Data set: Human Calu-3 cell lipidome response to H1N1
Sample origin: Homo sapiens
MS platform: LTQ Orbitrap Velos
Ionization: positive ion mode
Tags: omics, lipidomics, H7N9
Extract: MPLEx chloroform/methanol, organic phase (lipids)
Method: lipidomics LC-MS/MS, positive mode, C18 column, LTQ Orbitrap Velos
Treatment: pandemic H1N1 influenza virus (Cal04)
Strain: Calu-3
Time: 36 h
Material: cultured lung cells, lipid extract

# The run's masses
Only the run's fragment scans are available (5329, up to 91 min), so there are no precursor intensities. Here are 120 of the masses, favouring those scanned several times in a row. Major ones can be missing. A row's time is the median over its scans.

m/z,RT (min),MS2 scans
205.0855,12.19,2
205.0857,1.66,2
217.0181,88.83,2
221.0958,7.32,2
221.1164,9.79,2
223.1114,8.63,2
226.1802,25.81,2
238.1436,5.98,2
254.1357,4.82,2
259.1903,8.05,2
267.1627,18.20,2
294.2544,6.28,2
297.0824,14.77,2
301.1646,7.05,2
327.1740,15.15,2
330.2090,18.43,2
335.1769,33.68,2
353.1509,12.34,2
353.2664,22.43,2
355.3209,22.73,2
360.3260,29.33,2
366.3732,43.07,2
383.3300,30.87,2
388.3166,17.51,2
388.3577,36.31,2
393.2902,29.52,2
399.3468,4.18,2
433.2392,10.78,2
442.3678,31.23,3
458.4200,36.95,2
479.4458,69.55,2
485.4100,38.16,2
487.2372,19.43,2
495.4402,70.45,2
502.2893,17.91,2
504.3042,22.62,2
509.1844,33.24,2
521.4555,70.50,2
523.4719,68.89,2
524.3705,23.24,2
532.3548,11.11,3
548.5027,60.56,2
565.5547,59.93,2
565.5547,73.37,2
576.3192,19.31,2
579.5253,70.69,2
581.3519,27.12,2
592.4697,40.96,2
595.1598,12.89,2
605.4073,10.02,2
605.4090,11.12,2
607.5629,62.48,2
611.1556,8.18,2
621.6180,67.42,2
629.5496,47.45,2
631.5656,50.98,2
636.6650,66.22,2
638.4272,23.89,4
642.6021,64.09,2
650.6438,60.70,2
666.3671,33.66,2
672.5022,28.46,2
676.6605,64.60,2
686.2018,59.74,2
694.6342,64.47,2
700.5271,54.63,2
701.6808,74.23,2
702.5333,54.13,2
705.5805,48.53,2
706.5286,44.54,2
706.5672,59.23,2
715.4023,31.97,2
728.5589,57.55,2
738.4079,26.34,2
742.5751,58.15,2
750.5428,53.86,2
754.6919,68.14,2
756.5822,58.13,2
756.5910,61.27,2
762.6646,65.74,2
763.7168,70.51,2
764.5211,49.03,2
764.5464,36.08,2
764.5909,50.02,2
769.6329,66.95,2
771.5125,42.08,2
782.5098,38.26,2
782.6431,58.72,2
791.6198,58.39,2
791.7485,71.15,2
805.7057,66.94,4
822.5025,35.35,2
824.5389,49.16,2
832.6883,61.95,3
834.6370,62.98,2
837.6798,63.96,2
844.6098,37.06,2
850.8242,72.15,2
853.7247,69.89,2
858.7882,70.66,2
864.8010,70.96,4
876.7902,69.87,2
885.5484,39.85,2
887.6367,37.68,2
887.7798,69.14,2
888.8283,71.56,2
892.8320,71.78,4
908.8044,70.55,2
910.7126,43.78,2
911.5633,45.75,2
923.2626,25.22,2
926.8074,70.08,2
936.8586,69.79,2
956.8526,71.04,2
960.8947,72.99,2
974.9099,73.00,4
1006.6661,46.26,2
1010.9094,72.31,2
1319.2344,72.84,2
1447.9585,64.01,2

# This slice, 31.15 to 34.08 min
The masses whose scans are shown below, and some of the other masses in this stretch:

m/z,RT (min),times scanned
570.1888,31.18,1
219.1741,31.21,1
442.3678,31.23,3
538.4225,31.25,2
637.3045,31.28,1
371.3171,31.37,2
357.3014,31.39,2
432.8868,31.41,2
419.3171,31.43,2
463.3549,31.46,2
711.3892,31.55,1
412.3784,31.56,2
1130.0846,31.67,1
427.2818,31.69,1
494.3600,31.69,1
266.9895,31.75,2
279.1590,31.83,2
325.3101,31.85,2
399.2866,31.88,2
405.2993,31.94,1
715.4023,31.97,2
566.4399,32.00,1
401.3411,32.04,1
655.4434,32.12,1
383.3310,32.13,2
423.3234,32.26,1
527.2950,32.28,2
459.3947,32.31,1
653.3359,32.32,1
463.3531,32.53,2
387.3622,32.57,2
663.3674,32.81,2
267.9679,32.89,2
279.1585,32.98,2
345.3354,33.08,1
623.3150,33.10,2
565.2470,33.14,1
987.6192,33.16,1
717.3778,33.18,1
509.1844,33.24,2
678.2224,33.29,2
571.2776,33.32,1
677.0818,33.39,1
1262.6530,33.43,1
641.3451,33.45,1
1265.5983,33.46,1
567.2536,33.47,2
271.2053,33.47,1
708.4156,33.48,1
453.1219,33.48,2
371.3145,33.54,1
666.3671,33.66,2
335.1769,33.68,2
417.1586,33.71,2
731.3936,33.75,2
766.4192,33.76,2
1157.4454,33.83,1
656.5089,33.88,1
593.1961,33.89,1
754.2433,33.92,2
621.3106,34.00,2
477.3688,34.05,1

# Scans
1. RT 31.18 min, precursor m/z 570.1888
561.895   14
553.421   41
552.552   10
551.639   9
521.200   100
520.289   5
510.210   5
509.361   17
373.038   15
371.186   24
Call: Ion formula probably C28H32N3O8S+.

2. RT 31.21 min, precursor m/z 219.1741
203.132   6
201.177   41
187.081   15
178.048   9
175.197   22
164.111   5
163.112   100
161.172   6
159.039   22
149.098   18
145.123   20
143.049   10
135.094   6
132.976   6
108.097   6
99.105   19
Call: Ion formula probably C15H23O+. Much of the strong signal is not assigned to this ion.

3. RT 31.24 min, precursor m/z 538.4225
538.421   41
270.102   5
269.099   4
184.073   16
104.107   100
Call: C28H61NO6P+; most likely C28H60NO6P as [M+H]+. No structure assigned. Estimated probability 0.97.
Fragment ions: 538.421 precursor; 184.073 C5H15NO4P+; 104.107 C5H14NO+

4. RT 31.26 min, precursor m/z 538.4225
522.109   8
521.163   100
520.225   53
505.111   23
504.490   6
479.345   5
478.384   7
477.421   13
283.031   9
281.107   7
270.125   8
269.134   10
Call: Ion formula C28H61NO6P+; adduct and structure open. A better scan would help confirm this. Much of the strong signal is not assigned to this ion.

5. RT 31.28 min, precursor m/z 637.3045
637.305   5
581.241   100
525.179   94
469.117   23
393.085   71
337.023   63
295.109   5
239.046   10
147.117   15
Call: Ion formula probably C33H51O8P2+. Estimated probability 0.58.
Fragment ions: 637.305 precursor; 581.241 C29H43O8P2+ (C4H8 lost); 525.179 C25H35O8P2+; 469.117 C21H27O8P2+; 393.085 C15H23O8P2+; 337.023 C11H15O8P2+; 295.109 C15H20O4P+; 239.046 C11H12O4P+; 147.117 C11H15+
Chance of each structure for C33H50O8P2 [M+H]+: CC(C)(C)c1ccc(OP2(=O)OCC3(CO2)COP(=O)(Oc2ccc(C(C)(C)C)cc2C(C)(C)C)OC3)c(C(C)(C)C)c1: 0.28; not listed: 0.72

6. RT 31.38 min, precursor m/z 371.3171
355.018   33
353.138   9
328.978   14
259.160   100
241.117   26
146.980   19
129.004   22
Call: Ion formula C22H43O4+; adduct and structure open. A better scan would help confirm this. Much of the strong signal is not assigned to this ion.

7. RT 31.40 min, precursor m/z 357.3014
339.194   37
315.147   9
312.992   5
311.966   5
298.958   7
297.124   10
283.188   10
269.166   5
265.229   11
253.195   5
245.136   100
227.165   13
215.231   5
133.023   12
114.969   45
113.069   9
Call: Ion formula probably C21H41O4+. A better scan would help confirm this. Much of the strong signal is not assigned to this ion.

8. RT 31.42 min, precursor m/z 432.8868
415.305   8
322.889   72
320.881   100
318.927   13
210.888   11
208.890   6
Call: Likely inorganic or metal-containing ion. Estimated probability 0.80.

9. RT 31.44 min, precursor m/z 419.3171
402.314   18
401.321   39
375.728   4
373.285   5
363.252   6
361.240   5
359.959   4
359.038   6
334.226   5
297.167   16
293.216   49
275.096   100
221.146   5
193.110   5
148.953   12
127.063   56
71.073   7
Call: Ion formula probably C26H43O4+. A better scan would help confirm this. Much of the strong signal is not assigned to this ion.

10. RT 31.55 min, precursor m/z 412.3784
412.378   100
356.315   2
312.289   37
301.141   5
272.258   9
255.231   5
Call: C25H50NO3+; most likely C25H49NO3 as [M+H]+. No structure assigned. Estimated probability 0.84.
Fragment ions: 412.378 precursor; 356.315 C21H42NO3+ (C4H8 lost); 312.289 C19H38NO2+; 272.258 C16H34NO2+; 255.231 C16H31O2+
Chance of each structure for C25H49NO3 [M+H]+: CCCCCCCCCCCCCC(=O)OCCN1C(C)(C)CC(O)CC1(C)C (in silico): 0.19; not listed: 0.81

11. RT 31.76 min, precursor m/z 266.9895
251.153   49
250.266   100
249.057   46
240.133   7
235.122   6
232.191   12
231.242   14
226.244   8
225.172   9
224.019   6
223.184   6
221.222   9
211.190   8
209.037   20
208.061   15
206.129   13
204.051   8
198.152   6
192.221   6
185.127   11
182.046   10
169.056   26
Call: Likely inorganic or metal-containing ion. A better scan would help confirm this. Estimated probability 0.78.

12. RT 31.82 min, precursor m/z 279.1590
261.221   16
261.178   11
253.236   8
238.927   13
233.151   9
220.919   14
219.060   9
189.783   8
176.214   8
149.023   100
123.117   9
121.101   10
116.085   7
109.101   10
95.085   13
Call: C16H23O4+; most likely C16H22O4 as [M+H]+. No structure assigned. Estimated probability 0.97. Likely class: Benzene and substituted derivatives.
Fragment ions: 149.023 C8H5O3+; 123.117 C9H15+; 121.101 C9H13+; 109.101 C8H13+; 95.085 C7H11+

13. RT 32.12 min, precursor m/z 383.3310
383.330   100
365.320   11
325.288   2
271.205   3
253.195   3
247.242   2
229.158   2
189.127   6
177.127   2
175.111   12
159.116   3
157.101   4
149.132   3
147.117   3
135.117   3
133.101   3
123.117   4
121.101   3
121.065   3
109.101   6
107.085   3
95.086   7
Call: Ion formula C27H43O+; adduct and structure open. Estimated probability 1.00. Likely class: Steroids and steroid derivatives.
Fragment ions: 383.330 precursor; 365.320 C27H41+ (H2O lost); 325.288 C24H37+ (C3H6O lost); 271.205 C19H27O+; 253.195 C19H25+; 247.242 C18H31+; 229.158 C16H21O+; 189.127 C13H17O+; 177.127 C12H17O+; 175.111 C12H15O+; 159.116 C12H15+; 157.101 C12H13+; 149.132 C11H17+; 147.117 C11H15+; 135.117 C10H15+; 133.101 C10H13+; 123.117 C9H15+; 121.101 C9H13+; 121.065 C8H9O+; 109.101 C8H13+; 107.085 C8H11+; 95.086 C7H11+

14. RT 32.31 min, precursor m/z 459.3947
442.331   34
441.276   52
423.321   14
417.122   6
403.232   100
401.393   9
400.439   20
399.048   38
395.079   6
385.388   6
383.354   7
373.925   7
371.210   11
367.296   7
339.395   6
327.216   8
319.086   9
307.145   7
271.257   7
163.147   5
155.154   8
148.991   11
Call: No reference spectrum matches. No formula scored well. Small ions: 163.147 C12H19+, 155.154 C9H19N2+.

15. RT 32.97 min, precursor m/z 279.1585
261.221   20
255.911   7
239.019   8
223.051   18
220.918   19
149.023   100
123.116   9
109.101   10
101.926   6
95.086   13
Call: C16H23O4+; most likely C16H22O4 as [M+H]+. No structure assigned. Estimated probability 0.97. Likely class: Benzene and substituted derivatives.
Fragment ions: 149.023 C8H5O3+; 123.116 C9H15+; 109.101 C8H13+; 95.086 C7H11+
Chance of each structure for C16H22O4 [M+H]+: Dibutyl phthalate, CCCCOC(=O)c1ccccc1C(=O)OCCCC: 0.29; not listed: 0.71

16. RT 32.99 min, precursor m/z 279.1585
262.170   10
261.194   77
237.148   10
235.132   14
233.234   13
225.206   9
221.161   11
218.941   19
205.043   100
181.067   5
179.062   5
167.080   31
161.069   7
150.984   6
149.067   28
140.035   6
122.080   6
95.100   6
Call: Ion formula C16H23O4+; adduct and structure open. A better scan would help confirm this. Much of the strong signal is not assigned to this ion.

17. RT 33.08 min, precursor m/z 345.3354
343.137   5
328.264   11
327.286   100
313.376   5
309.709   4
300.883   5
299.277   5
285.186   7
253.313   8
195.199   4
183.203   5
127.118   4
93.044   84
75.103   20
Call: Ion formula probably C21H45O3+. Much of the strong signal is not assigned to this ion.

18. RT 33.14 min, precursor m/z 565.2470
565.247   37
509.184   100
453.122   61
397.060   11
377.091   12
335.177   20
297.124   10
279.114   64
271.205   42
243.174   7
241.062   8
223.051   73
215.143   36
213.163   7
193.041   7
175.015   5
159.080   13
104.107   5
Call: Ion formula probably C29H43O7P2+. Estimated probability 0.58.
Fragment ions: 565.247 precursor; 509.184 C25H35O7P2+ (C4H8 lost); 453.122 C21H27O7P2+; 397.060 C17H19O7P2+; 377.091 C15H23O7P2+; 335.177 C19H28O3P+; 297.124 C15H22O4P+; 279.114 C15H20O3P+; 271.205 C19H27O+; 243.174 C17H23O+; 241.062 C11H14O4P+; 223.051 C11H12O3P+; 215.143 C15H19O+; 213.163 C16H21+; 175.015 C6H8O4P+; 159.080 C11H11O+

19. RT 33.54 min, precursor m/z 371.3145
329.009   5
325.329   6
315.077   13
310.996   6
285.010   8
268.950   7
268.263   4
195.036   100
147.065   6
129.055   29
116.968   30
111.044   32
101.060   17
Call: Ion formula C22H43O4+; adduct and structure open. Much of the strong signal is not assigned to this ion.

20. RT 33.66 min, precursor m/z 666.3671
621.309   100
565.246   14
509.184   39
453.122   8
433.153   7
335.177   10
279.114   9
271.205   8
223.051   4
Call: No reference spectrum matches. Formula candidates: C29H57NNaO14+, score 0.16. Neutral losses: C2H7N to 621.309.

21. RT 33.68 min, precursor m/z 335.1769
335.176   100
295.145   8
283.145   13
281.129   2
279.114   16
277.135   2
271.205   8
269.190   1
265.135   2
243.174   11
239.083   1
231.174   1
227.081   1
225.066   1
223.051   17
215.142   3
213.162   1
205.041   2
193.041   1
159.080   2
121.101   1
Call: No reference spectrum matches. Formula candidates: C20H28ClO2+, score 0.35. Neutral losses: C4H8 to 279.114. Small ions: 121.101 C9H13+.

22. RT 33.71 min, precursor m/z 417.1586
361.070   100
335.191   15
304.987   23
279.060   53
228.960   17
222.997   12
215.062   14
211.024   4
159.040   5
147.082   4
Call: Ion formula probably C19H31O6P2+. A better scan would help confirm this. Much of the strong signal is not assigned to this ion.

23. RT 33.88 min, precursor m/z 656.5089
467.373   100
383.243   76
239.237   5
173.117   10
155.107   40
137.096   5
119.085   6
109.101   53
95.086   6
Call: Ion formula probably C37H70NO8+.
Fragment ions: 467.373 C28H51O5+; 383.243 C21H35O6+; 239.237 C16H31O+; 173.117 C9H17O3+; 155.107 C9H15O2+; 137.096 C9H13O+; 119.085 C9H11+; 109.101 C8H13+; 95.086 C7H11+

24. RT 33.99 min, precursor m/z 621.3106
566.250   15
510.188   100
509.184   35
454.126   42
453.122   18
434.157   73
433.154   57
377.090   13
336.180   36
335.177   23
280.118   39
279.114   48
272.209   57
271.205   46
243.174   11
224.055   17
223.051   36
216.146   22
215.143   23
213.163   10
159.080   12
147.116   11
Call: Ion formula C33H51O7P2+; adduct and structure open. A better scan would help confirm this.

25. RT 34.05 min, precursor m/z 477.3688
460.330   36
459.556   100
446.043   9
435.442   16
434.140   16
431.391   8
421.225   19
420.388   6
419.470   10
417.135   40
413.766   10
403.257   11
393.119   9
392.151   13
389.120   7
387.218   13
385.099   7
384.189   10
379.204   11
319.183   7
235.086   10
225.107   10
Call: Ion formula probably C28H49N2O4+. A better scan would help confirm this.

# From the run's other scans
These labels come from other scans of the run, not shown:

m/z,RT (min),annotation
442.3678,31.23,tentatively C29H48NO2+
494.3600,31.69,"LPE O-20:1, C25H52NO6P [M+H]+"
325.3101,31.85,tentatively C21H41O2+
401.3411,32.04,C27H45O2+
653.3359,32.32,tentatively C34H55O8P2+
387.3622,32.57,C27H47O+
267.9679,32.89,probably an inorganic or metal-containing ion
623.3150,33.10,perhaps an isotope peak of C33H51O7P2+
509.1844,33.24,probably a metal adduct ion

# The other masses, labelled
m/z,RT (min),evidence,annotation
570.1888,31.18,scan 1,tentatively C28H32N3O8S+
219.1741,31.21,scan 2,tentatively C15H23O+ (the spectrum may be mixed)
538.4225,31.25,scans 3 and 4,probably C28H60NO6P [M+H]+
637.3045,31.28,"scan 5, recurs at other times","tentatively C33H51O8P2+ (perhaps background, or a peak's tail)"
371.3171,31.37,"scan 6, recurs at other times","probably C22H43O4+ (the spectrum may be mixed) (perhaps background, or a peak's tail)"
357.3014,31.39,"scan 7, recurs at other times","tentatively C21H41O4+ (the spectrum may be mixed) (perhaps background, or a peak's tail)"
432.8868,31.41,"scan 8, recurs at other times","probably an inorganic or metal-containing ion (perhaps background, or a peak's tail)"
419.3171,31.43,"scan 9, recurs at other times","tentatively C26H43O4+ (the spectrum may be mixed) (perhaps background, or a peak's tail)"
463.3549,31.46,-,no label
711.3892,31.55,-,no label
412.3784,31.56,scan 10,probably C25H49NO3 [M+H]+
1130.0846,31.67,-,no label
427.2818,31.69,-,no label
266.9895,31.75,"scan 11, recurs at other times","probably an inorganic or metal-containing ion (perhaps background, or a peak's tail)"
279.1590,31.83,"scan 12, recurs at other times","probably C16H22O4 [M+H]+ (perhaps background, or a peak's tail)"
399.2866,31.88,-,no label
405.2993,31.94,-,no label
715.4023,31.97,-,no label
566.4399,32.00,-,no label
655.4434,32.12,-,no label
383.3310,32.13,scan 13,C27H43O+
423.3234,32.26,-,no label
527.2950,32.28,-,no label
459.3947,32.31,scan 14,no label
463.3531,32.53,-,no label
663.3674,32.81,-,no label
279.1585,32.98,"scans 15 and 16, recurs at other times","probably C16H22O4 [M+H]+ (perhaps background, or a peak's tail)"
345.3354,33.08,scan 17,tentatively C21H45O3+ (the spectrum may be mixed)
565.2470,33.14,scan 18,tentatively C29H43O7P2+
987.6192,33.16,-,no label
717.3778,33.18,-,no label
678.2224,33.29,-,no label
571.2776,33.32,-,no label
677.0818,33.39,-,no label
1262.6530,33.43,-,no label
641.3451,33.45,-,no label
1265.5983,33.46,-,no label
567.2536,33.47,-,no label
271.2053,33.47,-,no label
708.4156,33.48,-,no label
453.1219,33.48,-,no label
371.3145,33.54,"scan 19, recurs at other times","probably C22H43O4+ (the spectrum may be mixed) (perhaps background, or a peak's tail)"
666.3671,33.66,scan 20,no label
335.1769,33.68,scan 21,no label
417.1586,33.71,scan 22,tentatively C19H31O6P2+ (the spectrum may be mixed)
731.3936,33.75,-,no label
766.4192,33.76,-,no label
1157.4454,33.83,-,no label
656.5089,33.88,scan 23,tentatively C37H70NO8+
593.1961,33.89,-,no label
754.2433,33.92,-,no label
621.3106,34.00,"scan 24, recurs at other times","probably C33H51O7P2+ (perhaps background, or a peak's tail)"
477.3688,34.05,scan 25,tentatively C28H49N2O4+